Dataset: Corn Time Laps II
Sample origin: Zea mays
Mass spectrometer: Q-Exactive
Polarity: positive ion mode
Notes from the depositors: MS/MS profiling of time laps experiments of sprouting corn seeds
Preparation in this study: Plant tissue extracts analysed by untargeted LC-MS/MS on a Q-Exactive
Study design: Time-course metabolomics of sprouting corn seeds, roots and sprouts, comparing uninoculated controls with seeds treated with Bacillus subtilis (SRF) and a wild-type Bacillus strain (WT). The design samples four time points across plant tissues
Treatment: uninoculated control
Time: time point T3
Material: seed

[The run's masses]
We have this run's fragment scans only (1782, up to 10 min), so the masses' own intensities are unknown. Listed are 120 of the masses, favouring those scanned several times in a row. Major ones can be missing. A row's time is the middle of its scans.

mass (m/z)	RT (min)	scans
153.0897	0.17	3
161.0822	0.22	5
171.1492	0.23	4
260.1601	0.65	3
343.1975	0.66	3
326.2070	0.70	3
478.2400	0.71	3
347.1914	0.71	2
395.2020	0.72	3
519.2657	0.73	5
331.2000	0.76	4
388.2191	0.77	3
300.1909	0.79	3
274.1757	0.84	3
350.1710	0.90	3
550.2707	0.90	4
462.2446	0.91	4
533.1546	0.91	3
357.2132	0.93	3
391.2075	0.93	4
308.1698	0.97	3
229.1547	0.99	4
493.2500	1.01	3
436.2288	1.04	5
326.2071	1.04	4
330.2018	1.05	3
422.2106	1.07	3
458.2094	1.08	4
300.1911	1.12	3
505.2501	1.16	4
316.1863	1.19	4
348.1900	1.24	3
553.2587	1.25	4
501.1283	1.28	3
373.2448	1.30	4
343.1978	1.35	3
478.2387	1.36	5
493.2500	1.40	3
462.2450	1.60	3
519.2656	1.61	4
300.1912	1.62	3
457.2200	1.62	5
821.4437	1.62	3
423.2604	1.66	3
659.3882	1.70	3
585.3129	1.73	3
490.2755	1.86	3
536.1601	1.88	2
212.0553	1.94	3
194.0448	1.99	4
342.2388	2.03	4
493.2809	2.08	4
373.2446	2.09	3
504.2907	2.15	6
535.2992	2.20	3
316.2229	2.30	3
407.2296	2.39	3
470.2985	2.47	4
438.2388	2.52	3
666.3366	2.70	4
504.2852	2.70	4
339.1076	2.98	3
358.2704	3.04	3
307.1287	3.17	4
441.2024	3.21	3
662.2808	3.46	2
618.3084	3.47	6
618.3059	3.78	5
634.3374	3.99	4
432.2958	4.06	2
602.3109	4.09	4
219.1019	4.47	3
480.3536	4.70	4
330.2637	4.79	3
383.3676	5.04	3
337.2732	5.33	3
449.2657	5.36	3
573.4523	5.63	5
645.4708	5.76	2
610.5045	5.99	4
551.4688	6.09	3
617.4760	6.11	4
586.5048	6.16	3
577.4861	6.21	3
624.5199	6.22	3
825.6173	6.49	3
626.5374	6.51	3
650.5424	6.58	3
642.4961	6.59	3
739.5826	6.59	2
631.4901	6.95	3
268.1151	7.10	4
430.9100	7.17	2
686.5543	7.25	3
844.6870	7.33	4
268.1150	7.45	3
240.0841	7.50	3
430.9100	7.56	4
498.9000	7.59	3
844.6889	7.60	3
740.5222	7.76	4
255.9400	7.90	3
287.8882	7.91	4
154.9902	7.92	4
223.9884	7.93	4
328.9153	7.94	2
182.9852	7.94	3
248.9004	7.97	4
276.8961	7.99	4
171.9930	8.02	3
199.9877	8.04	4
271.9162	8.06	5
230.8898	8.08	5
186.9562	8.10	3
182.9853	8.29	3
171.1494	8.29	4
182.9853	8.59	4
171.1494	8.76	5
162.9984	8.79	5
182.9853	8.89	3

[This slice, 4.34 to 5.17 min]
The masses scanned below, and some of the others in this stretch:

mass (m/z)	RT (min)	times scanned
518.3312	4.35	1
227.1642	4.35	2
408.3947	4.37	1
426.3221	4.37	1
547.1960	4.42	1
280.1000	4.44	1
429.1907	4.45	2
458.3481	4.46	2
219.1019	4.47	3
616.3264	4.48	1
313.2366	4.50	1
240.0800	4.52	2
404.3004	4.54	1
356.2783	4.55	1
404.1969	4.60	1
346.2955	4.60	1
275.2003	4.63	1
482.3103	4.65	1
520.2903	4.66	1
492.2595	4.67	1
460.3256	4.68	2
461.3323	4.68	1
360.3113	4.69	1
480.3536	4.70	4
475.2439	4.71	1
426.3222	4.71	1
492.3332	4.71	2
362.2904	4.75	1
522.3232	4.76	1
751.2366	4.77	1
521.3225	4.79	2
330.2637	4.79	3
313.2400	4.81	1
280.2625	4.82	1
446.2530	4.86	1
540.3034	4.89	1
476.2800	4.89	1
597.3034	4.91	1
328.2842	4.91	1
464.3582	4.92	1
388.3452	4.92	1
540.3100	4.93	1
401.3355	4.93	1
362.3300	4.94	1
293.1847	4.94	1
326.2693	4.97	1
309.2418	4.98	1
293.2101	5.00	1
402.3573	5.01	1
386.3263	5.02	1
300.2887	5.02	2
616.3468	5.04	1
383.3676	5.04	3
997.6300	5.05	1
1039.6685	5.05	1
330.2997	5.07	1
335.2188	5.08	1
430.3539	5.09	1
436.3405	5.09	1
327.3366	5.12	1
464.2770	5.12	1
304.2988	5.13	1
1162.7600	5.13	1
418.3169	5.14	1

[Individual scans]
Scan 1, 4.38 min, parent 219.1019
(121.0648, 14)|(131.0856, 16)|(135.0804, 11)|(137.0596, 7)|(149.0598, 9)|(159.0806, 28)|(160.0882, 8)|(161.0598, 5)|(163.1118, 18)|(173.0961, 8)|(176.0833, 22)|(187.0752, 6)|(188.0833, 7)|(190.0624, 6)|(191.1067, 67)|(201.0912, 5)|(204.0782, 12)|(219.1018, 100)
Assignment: Composition C13H15O3+; not identified further. (p = 1.00).
Peaks:
- 121.0648 = C8H9O+ loss of C5H6O2
- 131.0856 = C10H11+ loss of C3H4O3
- 135.0804 = C9H11O+ loss of C4H4O2
- 137.0596 = C8H9O2+ loss of C5H6O
- 149.0598 = C9H9O2+ loss of C4H6O
- 159.0806 = C11H11O+ loss of C2H4O2
- 160.0882 = C11H12O+•
- 161.0598 = C10H9O2+ loss of C3H6O
- 163.1118 = C11H15O+ loss of C2O2
- 173.0961 = C12H13O+ loss of CH2O2
- 176.0833 = C11H12O2+•
- 187.0752 = C12H11O2+ loss of CH4O
- 188.0833 = C12H12O2+•
- 191.1067 = C12H15O2+ loss of CO
- 201.0912 = C13H13O2+ loss of H2O
- 204.0782 = C12H12O3+•
- 219.1018 = C13H15O3+ (precursor)

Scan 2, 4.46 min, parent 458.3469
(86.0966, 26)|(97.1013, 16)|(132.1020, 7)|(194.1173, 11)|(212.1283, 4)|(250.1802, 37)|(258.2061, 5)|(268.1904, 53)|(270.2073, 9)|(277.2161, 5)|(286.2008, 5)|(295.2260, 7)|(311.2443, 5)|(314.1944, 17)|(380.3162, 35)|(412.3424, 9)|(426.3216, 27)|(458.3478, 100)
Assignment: Ion C25H48NO6+; neutral C25H47NO6, RDBE 3; structure open.
Peaks:
- 86.0966 = C5H12N+
- 97.1013 = C7H13+
- 132.1020 = C6H14NO2+
- 194.1173 = C11H16NO2+
- 212.1283 = C11H18NO3+
- 250.1802 = C15H24NO2+
- 258.2061 = C14H28NO3+
- 268.1904 = C15H26NO3+
- 270.2073 = C15H28NO3+
- 286.2008 = C15H28NO4+
- 295.2260 = C18H31O3+
- 314.1944 = C16H28NO5+
- 380.3162 = C23H42NO3+ loss of C2H6O3
- 412.3424 = C24H46NO4+ loss of CH2O2
- 426.3216 = C24H44NO5+ loss of CH4O
- 458.3478 = C25H48NO6+ (precursor)

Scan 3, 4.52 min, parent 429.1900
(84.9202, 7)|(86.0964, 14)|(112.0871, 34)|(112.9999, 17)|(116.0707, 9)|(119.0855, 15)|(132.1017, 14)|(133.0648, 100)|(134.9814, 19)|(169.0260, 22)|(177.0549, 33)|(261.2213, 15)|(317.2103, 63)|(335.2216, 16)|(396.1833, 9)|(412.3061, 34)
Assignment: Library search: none. No confident formula. Fragments with one fitting formula: 119.0855 C9H11+, 116.0707 C5H10NO2+, 86.0964 C5H12N+.

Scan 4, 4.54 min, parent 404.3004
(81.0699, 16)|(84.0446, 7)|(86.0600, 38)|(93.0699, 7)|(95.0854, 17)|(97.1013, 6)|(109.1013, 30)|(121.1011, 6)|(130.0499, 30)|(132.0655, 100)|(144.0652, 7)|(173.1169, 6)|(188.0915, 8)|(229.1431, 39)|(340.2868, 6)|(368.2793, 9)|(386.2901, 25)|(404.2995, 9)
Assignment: C21H42NO6+; most likely C21H41NO6 as [M+H]+. No structure assigned. (p = 0.94).
Peaks:
- 81.0699 = C6H9+
- 84.0446 = C4H6NO+
- 86.0600 = C4H8NO+
- 93.0699 = C7H9+
- 95.0854 = C7H11+
- 97.1013 = C7H13+
- 109.1013 = C8H13+
- 121.1011 = C9H13+
- 130.0499 = C5H8NO3+
- 132.0655 = C5H10NO3+
- 144.0652 = C6H10NO3+
- 173.1169 = C9H17O3+
- 188.0915 = C8H14NO4+
- 229.1431 = C12H21O4+
- 368.2793 = C21H38NO4+ loss of 2 H2O
- 386.2901 = C21H40NO5+ loss of H2O
- 404.2995 = C21H42NO6+ (precursor)

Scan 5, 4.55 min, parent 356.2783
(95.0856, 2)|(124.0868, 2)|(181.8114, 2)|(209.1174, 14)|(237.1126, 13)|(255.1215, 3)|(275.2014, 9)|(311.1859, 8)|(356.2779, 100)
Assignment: Tentative composition C20H38NO4+. A better scan would help confirm this.

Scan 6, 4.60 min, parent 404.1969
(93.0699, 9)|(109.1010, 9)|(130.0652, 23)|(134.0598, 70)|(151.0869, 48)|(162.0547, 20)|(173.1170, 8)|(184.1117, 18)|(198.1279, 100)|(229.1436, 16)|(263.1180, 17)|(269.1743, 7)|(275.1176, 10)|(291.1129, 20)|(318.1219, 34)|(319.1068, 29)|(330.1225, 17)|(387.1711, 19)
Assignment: C24H26N3O3+; most likely C24H25N3O3 as [M+H]+. No structure assigned. (p = 0.99).
Peaks:
- 93.0699 = C7H9+
- 109.1010 = C8H13+
- 130.0652 = C9H8N+
- 134.0598 = C8H8NO+
- 151.0869 = C8H11N2O+
- 162.0547 = C9H8NO2+
- 173.1170 = C9H17O3+
- 184.1117 = C13H14N+
- 198.1279 = C14H16N+
- 263.1180 = C17H15N2O+
- 275.1176 = C18H15N2O+
- 291.1129 = C18H15N2O2+
- 318.1219 = C19H16N3O2+ loss of C5H10O
- 319.1068 = C19H15N2O3+ loss of C5H11N
- 330.1225 = C20H16N3O2+ loss of C4H10O
- 387.1711 = C24H23N2O3+ loss of NH3
Candidates for C24H25N3O3 [M+H]+, with the chance of each:
- C=CC(C)(C)C12CC3(O)C(=O)N(C)c4ccccc4C(=O)N3C1Nc1ccccc12: 12%
- CC(C)=CCn1cc(CC2(O)NC(=O)c3ccccc3N(C)C2=O)c2ccccc21 (in silico): 3%
- something else: 85%

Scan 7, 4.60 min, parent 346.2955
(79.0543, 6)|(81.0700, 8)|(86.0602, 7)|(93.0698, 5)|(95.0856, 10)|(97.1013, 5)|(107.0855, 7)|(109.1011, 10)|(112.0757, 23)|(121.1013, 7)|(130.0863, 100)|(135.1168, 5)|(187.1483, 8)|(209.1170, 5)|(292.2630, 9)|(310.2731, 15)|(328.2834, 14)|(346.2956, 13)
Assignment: C19H40NO4+; most likely C19H39NO4 as [M+H]+. No structure assigned. (p = 0.90).
Peaks:
- 79.0543 = C6H7+
- 81.0700 = C6H9+
- 86.0602 = C4H8NO+
- 93.0698 = C7H9+
- 95.0856 = C7H11+
- 97.1013 = C7H13+
- 107.0855 = C8H11+
- 109.1011 = C8H13+
- 112.0757 = C6H10NO+
- 121.1013 = C9H13+
- 130.0863 = C6H12NO2+
- 135.1168 = C10H15+
- 187.1483 = C14H19+
- 292.2630 = C19H34NO+ loss of 3 H2O
- 310.2731 = C19H36NO2+ loss of 2 H2O
- 328.2834 = C19H38NO3+ loss of H2O
- 346.2956 = C19H40NO4+ (precursor)

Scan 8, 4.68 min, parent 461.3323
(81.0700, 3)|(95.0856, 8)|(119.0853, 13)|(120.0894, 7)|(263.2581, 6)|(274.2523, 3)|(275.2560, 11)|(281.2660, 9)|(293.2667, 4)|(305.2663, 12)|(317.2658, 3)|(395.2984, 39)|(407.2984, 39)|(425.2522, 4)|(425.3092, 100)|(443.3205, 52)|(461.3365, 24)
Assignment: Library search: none. No confident formula. Mass differences fit H2O to 443.3205. Fragments with one fitting formula: 119.0853 C9H11+, 95.0856 C7H11+.

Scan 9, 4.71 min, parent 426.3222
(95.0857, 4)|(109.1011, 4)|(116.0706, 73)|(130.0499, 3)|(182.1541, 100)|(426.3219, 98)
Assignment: Tentative composition C24H44NO5+. (p = 0.53).
Peaks:
- 95.0857 = C7H11+
- 116.0706 = C5H10NO2+
- 182.1541 = C11H20NO+
- 426.3219 = C24H44NO5+ (precursor)

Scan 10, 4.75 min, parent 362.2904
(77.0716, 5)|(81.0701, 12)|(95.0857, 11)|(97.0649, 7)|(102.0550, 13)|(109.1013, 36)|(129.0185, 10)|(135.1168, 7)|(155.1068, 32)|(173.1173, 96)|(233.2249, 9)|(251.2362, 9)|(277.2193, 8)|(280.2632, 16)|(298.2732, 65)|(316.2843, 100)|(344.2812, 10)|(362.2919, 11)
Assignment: C19H40NO5+; most likely C19H39NO5 as [M+H]+. No structure assigned. (p = 0.97).
Peaks:
- 81.0701 = C6H9+
- 95.0857 = C7H11+
- 97.0649 = C6H9O+
- 102.0550 = C4H8NO2+
- 109.1013 = C8H13+
- 129.0185 = C5H5O4+
- 135.1168 = C10H15+
- 155.1068 = C9H15O2+
- 173.1173 = C9H17O3+
- 251.2362 = C17H31O+
- 280.2632 = C18H34NO+
- 298.2732 = C18H36NO2+ loss of CH2O2 + H2O
- 316.2843 = C18H38NO3+ loss of CH2O2
- 344.2812 = C19H38NO4+ loss of H2O
- 362.2919 = C19H40NO5+ (precursor)

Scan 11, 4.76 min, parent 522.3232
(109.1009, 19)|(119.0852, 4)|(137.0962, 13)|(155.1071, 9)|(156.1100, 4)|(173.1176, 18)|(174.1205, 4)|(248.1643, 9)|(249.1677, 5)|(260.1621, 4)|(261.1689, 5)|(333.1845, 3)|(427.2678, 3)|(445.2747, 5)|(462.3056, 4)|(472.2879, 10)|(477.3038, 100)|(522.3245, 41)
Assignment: Tentative composition C28H45N2O7+. The selected precursor is its M+1 isotope peak.

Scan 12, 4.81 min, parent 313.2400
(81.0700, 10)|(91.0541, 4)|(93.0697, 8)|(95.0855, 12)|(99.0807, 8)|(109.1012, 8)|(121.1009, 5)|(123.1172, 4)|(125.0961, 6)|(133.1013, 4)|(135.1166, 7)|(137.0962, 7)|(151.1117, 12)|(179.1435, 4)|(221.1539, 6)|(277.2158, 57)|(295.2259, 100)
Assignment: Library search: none. No confident formula. Fragments with one fitting formula: 135.1166 C10H15+, 121.1009 C9H13+, 109.1012 C8H13+, 99.0807 C6H11O+, 95.0855 C7H11+, 93.0697 C7H9+, 81.0700 C6H9+.

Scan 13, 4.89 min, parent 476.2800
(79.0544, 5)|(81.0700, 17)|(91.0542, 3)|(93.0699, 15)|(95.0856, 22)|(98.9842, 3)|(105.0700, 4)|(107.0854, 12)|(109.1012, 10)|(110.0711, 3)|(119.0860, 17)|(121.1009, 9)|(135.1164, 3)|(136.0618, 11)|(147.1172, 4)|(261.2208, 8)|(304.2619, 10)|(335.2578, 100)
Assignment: Composition C23H43NO7P+; not identified further. (p = 1.00). Likely class: Glycerophospholipids.
Peaks:
- 79.0544 = C6H7+
- 81.0700 = C6H9+
- 93.0699 = C7H9+
- 95.0856 = C7H11+
- 107.0854 = C8H11+
- 109.1012 = C8H13+
- 119.0860 = C9H11+
- 121.1009 = C9H13+
- 147.1172 = C11H15+
- 261.2208 = C18H29O+
- 304.2619 = C20H34NO+
- 335.2578 = C21H35O3+

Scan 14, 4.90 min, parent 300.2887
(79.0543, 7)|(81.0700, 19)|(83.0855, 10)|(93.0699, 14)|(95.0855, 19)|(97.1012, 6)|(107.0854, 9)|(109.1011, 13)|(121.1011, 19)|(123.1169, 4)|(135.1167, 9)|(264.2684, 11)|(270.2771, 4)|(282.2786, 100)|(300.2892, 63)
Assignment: Composition C18H38NO2+; not identified further. (p = 1.00).
Peaks:
- 79.0543 = C6H7+
- 81.0700 = C6H9+
- 83.0855 = C6H11+
- 93.0699 = C7H9+
- 95.0855 = C7H11+
- 97.1012 = C7H13+
- 107.0854 = C8H11+
- 109.1011 = C8H13+
- 121.1011 = C9H13+
- 135.1167 = C10H15+
- 264.2684 = C18H34N+ loss of 2 H2O
- 282.2786 = C18H36NO+ loss of H2O
- 300.2892 = C18H38NO2+ (precursor)

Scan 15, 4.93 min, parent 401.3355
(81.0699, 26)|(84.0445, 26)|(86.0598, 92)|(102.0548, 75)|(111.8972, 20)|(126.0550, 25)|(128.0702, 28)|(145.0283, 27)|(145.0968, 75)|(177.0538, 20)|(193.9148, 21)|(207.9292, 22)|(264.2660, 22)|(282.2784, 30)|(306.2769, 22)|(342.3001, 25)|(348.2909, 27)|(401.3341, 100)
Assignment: Tentative composition C22H45N2O4+. A better scan would help confirm this. (p = 0.83).
Peaks:
- 81.0699 = C6H9+
- 84.0445 = C4H6NO+
- 86.0598 = C4H8NO+
- 102.0548 = C4H8NO2+
- 126.0550 = C6H8NO2+
- 128.0702 = C6H10NO2+
- 145.0968 = C6H13N2O2+
- 282.2784 = C18H36NO+
- 342.3001 = C20H40NO3+ loss of C2H5NO
- 348.2909 = C22H38NO2+ loss of 2 H2O + NH3
- 401.3341 = C22H45N2O4+ (precursor)

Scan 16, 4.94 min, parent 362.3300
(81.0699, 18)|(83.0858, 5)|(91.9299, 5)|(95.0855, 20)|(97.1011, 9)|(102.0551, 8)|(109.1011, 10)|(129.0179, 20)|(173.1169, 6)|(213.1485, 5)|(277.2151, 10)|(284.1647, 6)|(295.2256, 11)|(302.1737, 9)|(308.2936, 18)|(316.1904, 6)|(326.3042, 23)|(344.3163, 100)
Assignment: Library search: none. No confident formula. Fragments with one fitting formula: 109.1011 C8H13+, 102.0551 C4H8NO2+, 97.1011 C7H13+, 95.0855 C7H11+, 83.0858 C6H11+, 81.0699 C6H9+.

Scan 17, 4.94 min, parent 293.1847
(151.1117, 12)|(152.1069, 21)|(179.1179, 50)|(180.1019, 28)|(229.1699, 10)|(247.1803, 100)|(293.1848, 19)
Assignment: C16H25N2O3+; most likely C16H24N2O3 as [M+H]+. No structure assigned. (p = 0.70).
Peaks:
- 151.1117 = C10H15O+
- 152.1069 = C9H14NO+
- 179.1179 = C10H15N2O+
- 180.1019 = C10H14NO2+
- 229.1699 = C15H21N2+ loss of CH2O2 + H2O
- 247.1803 = C15H23N2O+ loss of CH2O2
- 293.1848 = C16H25N2O3+ (precursor)

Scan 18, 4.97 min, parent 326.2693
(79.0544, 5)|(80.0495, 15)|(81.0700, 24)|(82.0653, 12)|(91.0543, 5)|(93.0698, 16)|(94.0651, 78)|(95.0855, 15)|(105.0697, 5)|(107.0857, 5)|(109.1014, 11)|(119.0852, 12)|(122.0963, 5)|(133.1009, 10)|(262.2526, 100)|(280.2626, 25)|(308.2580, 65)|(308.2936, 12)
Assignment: C19H36NO3+; most likely C19H35NO3 as [M+H]+. No structure assigned. (p = 0.87).
Peaks:
- 79.0544 = C6H7+
- 80.0495 = C5H6N+
- 81.0700 = C6H9+
- 82.0653 = C5H8N+
- 91.0543 = C7H7+
- 93.0698 = C7H9+
- 94.0651 = C6H8N+
- 95.0855 = C7H11+
- 105.0697 = C8H9+
- 107.0857 = C8H11+
- 109.1014 = C8H13+
- 119.0852 = C9H11+
- 122.0963 = C8H12N+
- 133.1009 = C10H13+
- 262.2526 = C18H32N+ loss of CH2O2 + H2O
- 280.2626 = C18H34NO+ loss of CH2O2
- 308.2580 = C19H34NO2+ loss of H2O

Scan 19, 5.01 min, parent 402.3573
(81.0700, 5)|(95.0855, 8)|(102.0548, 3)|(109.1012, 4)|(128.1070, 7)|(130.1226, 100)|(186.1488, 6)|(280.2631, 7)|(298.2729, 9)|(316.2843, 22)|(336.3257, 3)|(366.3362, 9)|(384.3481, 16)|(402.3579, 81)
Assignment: C23H48NO4+; most likely C23H47NO4 as [M+H]+. No structure assigned. (p = 0.87).
Peaks:
- 81.0700 = C6H9+
- 95.0855 = C7H11+
- 128.1070 = C7H14NO+
- 130.1226 = C7H16NO+
- 186.1488 = C10H20NO2+
- 298.2729 = C18H36NO2+
- 316.2843 = C18H38NO3+ loss of C5H10O
- 366.3362 = C23H44NO2+ loss of 2 H2O
- 384.3481 = C23H46NO3+ loss of H2O
- 402.3579 = C23H48NO4+ (precursor)

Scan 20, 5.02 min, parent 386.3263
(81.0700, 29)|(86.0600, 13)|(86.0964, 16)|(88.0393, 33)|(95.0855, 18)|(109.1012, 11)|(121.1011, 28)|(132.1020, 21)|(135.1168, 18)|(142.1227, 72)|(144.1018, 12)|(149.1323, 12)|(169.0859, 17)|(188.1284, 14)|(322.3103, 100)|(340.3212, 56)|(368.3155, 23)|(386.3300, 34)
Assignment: Composition C22H44NO4+; not identified further. (p = 0.99).
Peaks:
- 81.0700 = C6H9+
- 86.0600 = C4H8NO+
- 86.0964 = C5H12N+
- 88.0393 = C3H6NO2+
- 95.0855 = C7H11+
- 109.1012 = C8H13+
- 121.1011 = C9H13+
- 132.1020 = C6H14NO2+
- 135.1168 = C10H15+
- 142.1227 = C8H16NO+
- 144.1018 = C7H14NO2+
- 149.1323 = C11H17+
- 169.0859 = C9H13O3+
- 188.1284 = C9H18NO3+
- 322.3103 = C21H40NO+ loss of CH2O2 + H2O
- 340.3212 = C21H42NO2+ loss of CH2O2
- 368.3155 = C22H42NO3+ loss of H2O
- 386.3300 = C22H44NO4+ (precursor)

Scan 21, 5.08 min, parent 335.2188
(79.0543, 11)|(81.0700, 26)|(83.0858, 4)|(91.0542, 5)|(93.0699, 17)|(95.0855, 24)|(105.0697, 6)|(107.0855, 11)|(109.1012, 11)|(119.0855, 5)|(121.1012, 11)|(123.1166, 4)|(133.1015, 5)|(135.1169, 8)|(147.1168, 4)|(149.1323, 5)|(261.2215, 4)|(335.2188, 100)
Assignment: C18H32NaO4+; most likely C18H32O4 as [M+Na]+. No structure assigned. (p = 0.92).
Peaks:
- 79.0543 = C6H7+
- 81.0700 = C6H9+
- 83.0858 = C6H11+
- 91.0542 = C7H7+
- 93.0699 = C7H9+
- 95.0855 = C7H11+
- 105.0697 = C8H9+
- 107.0855 = C8H11+
- 109.1012 = C8H13+
- 119.0855 = C9H11+
- 121.1012 = C9H13+
- 123.1166 = C9H15+
- 133.1015 = C10H13+
- 135.1169 = C10H15+
- 147.1168 = C11H15+
- 149.1323 = C11H17+
- 261.2215 = C18H29O+
- 335.2188 = C18H32NaO4+ (precursor)

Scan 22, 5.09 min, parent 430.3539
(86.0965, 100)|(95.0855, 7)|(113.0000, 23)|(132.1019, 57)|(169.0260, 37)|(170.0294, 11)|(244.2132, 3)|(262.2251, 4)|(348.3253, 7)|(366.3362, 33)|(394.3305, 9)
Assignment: C24H48NO5+; most likely C24H47NO5 as [M+H]+. No structure assigned. (p = 0.98). Likely class: Carboxylic acids and derivatives.
Peaks:
- 86.0965 = C5H12N+
- 95.0855 = C7H11+
- 132.1019 = C6H14NO2+
- 348.3253 = C23H42NO+
- 366.3362 = C23H44NO2+ loss of CH2O2 + H2O
- 394.3305 = C24H44NO3+ loss of 2 H2O
Candidates for C24H47NO5 [M+H]+, with the chance of each:
- CCCCCCCCC(O)C(O)CCCCCCCC(=O)NC(CC(C)C)C(=O)O (in silico): 13%
- CCCCCCCCC(O)C(O)CCCCCCCC(=O)NC(C(=O)O)C(C)CC (in silico): 5%
- something else: 82%

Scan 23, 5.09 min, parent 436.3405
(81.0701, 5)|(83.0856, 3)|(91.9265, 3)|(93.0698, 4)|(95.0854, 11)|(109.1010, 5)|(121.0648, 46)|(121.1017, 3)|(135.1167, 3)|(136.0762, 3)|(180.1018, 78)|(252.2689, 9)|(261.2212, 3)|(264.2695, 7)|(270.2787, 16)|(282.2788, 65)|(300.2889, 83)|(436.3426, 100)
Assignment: Tentative composition C26H46NO4+. (p = 0.59).
Peaks:
- 81.0701 = C6H9+
- 93.0698 = C7H9+
- 95.0854 = C7H11+
- 109.1010 = C8H13+
- 121.0648 = C8H9O+
- 180.1018 = C10H14NO2+
- 252.2689 = C17H34N+
- 264.2695 = C18H34N+
- 270.2787 = C17H36NO+
- 282.2788 = C18H36NO+
- 300.2889 = C18H38NO2+
- 436.3426 = C26H46NO4+ (precursor)

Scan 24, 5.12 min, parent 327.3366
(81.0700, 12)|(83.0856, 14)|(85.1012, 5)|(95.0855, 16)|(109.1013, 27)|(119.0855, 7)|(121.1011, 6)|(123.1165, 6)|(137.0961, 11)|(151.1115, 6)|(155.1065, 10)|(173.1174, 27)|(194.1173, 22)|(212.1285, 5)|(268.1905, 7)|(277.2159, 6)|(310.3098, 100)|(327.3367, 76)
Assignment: C20H43N2O+; most likely C20H42N2O as [M+H]+. No structure assigned. (p = 0.92). Likely class: Fatty Acyls.
Peaks:
- 81.0700 = C6H9+
- 83.0856 = C6H11+
- 85.1012 = C6H13+
- 95.0855 = C7H11+
- 109.1013 = C8H13+
- 119.0855 = C9H11+
- 121.1011 = C9H13+
- 123.1165 = C9H15+
- 137.0961 = C9H13O+
- 151.1115 = C10H15O+
- 310.3098 = C20H40NO+ loss of NH3
- 327.3367 = C20H43N2O+ (precursor)

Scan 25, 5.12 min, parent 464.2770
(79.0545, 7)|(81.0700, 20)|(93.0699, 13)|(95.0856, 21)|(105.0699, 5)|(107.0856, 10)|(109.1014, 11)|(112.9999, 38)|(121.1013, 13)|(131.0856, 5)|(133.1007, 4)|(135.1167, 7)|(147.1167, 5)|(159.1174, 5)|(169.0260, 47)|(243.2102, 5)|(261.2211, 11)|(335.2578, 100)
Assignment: C22H43NO7P+; most likely C22H39O7P as [M+NH4]+. No structure assigned. (p = 0.98). Likely class: Glycerophospholipids.
Peaks:
- 79.0545 = C6H7+
- 81.0700 = C6H9+
- 93.0699 = C7H9+
- 95.0856 = C7H11+
- 105.0699 = C8H9+
- 107.0856 = C8H11+
- 109.1014 = C8H13+
- 112.9999 = CH6O4P+
- 121.1013 = C9H13+
- 131.0856 = C10H11+
- 133.1007 = C10H13+
- 135.1167 = C10H15+
- 147.1167 = C11H15+
- 159.1174 = C12H15+
- 169.0260 = C4H10O5P+
- 243.2102 = C18H27+
- 261.2211 = C18H29O+
- 335.2578 = C21H35O3+
Candidates for C22H39O7P [M+NH4]+, with the chance of each:
- CCC=CCC=CCC=CCCCCCCCC(=O)OCC(O)COP(=O)(O)OC (in silico): 16%
- CCC=CCC=CCC=CCCCCCCCC(=O)OC(CO)COP(=O)(O)OC (in silico): 3%
- something else: 81%

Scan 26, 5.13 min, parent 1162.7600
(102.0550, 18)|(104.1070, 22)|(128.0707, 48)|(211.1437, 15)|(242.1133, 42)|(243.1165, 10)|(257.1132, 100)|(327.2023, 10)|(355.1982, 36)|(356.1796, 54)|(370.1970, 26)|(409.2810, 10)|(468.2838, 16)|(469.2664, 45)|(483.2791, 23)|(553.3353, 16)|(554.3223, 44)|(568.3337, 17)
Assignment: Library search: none. No confident formula. Fragments with one fitting formula: 128.0707 C6H10NO2+, 104.1070 C5H14NO+, 102.0550 C4H8NO2+. Possible markers: 104.1070 (choline).

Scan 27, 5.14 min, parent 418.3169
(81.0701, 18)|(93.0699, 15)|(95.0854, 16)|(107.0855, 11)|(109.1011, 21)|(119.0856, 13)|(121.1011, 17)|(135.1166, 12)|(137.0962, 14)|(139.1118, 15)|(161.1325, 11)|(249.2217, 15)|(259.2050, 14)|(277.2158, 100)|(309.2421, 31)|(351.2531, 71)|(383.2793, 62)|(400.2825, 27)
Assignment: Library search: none. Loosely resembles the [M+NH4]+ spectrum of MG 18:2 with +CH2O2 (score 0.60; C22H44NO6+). Ranked ion formulas (unconfirmed): C22H44NO6+ 0.23. Mass differences fit H2O + NH3 to 383.2793. Fragments with one fitting formula: 161.1325 C12H17+, 135.1166 C10H15+, 121.1011 C9H13+, 119.0856 C9H11+, 109.1011 C8H13+, 107.0855 C8H11+, 95.0854 C7H11+, 93.0699 C7H9+, 81.0701 C6H9+.

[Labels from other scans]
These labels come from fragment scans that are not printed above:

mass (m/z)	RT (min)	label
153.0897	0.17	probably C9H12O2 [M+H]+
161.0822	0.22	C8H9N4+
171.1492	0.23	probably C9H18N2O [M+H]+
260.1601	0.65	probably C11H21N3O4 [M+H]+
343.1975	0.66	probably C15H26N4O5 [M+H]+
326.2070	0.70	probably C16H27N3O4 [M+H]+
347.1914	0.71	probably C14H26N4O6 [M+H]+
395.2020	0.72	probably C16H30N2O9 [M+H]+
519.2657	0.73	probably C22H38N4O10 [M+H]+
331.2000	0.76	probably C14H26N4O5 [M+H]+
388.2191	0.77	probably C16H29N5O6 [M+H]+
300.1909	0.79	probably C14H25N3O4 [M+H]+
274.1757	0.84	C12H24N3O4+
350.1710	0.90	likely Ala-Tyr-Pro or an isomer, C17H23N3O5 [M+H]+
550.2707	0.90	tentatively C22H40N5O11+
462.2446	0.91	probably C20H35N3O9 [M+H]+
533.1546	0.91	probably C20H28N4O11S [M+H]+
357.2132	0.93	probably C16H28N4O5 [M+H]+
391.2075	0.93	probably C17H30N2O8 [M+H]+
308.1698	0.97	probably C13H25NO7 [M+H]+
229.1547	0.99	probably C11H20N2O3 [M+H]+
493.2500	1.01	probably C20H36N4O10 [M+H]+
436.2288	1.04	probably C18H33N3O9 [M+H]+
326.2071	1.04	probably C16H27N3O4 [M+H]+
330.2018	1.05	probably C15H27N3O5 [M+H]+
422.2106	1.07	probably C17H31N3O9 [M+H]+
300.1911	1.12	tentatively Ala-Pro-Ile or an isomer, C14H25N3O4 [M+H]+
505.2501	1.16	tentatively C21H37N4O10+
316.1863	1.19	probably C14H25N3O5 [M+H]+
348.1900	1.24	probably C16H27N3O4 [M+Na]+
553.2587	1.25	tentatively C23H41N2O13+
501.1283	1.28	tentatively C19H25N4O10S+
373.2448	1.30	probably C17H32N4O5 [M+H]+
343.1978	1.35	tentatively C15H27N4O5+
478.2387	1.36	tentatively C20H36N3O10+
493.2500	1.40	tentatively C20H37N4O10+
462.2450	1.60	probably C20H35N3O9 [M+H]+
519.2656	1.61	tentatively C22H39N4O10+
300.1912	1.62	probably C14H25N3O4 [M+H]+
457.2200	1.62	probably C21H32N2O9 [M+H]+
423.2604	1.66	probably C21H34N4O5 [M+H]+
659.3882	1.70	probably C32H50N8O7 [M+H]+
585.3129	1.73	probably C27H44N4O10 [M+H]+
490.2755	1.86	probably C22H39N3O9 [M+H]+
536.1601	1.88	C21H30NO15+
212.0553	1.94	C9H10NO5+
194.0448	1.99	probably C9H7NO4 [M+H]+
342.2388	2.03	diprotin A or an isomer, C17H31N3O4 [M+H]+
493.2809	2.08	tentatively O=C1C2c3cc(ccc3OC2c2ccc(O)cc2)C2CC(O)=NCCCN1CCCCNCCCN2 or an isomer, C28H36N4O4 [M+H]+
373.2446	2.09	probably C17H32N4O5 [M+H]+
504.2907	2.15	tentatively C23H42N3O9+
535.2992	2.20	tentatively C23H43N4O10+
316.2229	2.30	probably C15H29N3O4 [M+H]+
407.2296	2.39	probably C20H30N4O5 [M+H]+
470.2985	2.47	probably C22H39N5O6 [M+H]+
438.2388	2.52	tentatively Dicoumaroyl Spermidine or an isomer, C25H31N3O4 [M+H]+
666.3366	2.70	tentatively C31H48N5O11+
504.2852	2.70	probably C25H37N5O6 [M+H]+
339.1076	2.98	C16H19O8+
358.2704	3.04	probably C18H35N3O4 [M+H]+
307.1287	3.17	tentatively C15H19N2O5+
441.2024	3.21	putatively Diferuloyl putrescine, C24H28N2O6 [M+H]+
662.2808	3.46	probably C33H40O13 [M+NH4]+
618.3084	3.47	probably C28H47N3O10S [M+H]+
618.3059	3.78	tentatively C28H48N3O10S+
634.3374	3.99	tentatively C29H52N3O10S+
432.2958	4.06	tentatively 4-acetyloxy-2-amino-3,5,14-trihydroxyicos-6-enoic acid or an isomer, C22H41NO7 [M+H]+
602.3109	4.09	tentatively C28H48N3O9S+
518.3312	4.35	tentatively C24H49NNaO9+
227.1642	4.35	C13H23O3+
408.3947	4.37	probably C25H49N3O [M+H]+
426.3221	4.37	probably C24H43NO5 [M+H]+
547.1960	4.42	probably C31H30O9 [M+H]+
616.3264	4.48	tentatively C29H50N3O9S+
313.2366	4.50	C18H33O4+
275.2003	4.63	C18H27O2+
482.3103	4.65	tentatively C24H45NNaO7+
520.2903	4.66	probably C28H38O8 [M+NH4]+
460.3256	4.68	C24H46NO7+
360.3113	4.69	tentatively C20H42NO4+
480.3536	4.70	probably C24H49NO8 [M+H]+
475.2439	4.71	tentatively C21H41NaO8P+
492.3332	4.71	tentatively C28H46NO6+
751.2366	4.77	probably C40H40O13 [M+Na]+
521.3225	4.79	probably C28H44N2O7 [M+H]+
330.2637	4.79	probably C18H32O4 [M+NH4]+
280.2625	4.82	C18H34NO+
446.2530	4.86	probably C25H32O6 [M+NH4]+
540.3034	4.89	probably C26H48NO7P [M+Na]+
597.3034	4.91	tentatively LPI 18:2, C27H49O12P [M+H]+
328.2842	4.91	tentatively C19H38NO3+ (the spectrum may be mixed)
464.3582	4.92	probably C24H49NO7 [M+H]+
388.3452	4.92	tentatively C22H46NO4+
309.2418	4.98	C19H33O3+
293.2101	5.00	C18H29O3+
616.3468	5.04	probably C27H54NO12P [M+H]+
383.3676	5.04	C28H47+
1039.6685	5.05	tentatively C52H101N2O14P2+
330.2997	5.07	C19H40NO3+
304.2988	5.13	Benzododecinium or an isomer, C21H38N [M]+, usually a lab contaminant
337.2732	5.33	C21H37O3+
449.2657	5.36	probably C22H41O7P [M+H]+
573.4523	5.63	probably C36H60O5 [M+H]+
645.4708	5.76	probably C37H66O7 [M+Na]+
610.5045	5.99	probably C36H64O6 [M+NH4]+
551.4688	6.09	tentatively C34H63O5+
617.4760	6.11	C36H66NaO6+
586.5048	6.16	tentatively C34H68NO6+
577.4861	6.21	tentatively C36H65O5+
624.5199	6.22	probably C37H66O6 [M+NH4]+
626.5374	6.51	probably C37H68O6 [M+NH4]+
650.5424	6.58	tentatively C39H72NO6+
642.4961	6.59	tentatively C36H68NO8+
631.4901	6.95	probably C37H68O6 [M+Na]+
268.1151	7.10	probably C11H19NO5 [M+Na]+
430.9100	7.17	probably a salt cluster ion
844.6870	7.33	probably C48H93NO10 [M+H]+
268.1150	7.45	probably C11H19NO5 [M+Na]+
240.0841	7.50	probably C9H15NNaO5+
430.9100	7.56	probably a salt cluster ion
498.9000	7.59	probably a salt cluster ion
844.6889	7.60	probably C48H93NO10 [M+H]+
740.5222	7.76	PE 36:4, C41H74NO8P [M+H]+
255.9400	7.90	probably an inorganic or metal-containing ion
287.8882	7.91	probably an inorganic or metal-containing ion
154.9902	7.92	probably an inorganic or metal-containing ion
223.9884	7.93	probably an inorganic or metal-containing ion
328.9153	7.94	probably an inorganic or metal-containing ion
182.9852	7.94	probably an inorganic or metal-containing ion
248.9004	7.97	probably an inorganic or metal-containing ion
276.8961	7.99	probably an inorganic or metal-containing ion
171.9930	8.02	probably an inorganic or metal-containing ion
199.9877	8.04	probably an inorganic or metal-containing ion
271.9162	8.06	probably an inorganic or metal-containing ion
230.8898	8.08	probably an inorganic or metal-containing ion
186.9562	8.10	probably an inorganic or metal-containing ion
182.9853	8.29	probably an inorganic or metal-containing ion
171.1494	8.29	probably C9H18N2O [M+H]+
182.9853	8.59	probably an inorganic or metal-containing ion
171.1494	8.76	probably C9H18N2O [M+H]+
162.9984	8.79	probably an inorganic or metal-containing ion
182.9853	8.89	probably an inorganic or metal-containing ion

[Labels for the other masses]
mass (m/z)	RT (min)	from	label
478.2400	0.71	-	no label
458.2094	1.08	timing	probably [M+Na]+ of the molecule that gives 436.2288 (C18H33N3O9)
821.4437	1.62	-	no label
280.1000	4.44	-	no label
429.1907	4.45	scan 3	no label
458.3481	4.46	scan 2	C25H48NO6+
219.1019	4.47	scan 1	C13H15O3+
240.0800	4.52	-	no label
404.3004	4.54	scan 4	probably C21H41NO6 [M+H]+
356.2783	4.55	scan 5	tentatively C20H38NO4+
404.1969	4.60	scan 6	probably C24H25N3O3 [M+H]+
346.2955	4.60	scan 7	probably C19H39NO4 [M+H]+
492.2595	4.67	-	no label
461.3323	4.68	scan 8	no label
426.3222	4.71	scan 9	tentatively C24H44NO5+
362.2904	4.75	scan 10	probably C19H39NO5 [M+H]+
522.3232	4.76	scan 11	perhaps an isotope peak of C28H45N2O7+
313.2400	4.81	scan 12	no label
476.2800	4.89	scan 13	C23H43NO7P+
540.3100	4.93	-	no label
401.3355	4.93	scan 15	tentatively C22H45N2O4+
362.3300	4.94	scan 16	no label
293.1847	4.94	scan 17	probably C16H24N2O3 [M+H]+
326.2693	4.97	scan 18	probably C19H35NO3 [M+H]+
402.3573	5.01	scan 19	probably C23H47NO4 [M+H]+
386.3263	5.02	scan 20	C22H44NO4+
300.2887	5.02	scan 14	C18H38NO2+
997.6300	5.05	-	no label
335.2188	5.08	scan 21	probably C18H32O4 [M+Na]+
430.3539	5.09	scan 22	probably C24H47NO5 [M+H]+
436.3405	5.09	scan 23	tentatively C26H46NO4+
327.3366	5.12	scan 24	probably C20H42N2O [M+H]+
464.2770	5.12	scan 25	probably C22H39O7P [M+NH4]+
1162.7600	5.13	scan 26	no label
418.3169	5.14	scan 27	no label
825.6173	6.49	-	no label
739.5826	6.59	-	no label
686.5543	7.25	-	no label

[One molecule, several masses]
- At 1.04 min, 2 masses probably come from one molecule, C18H33N3O9: 436.2288 [M+H]+ and 458.2094 [M+Na]+.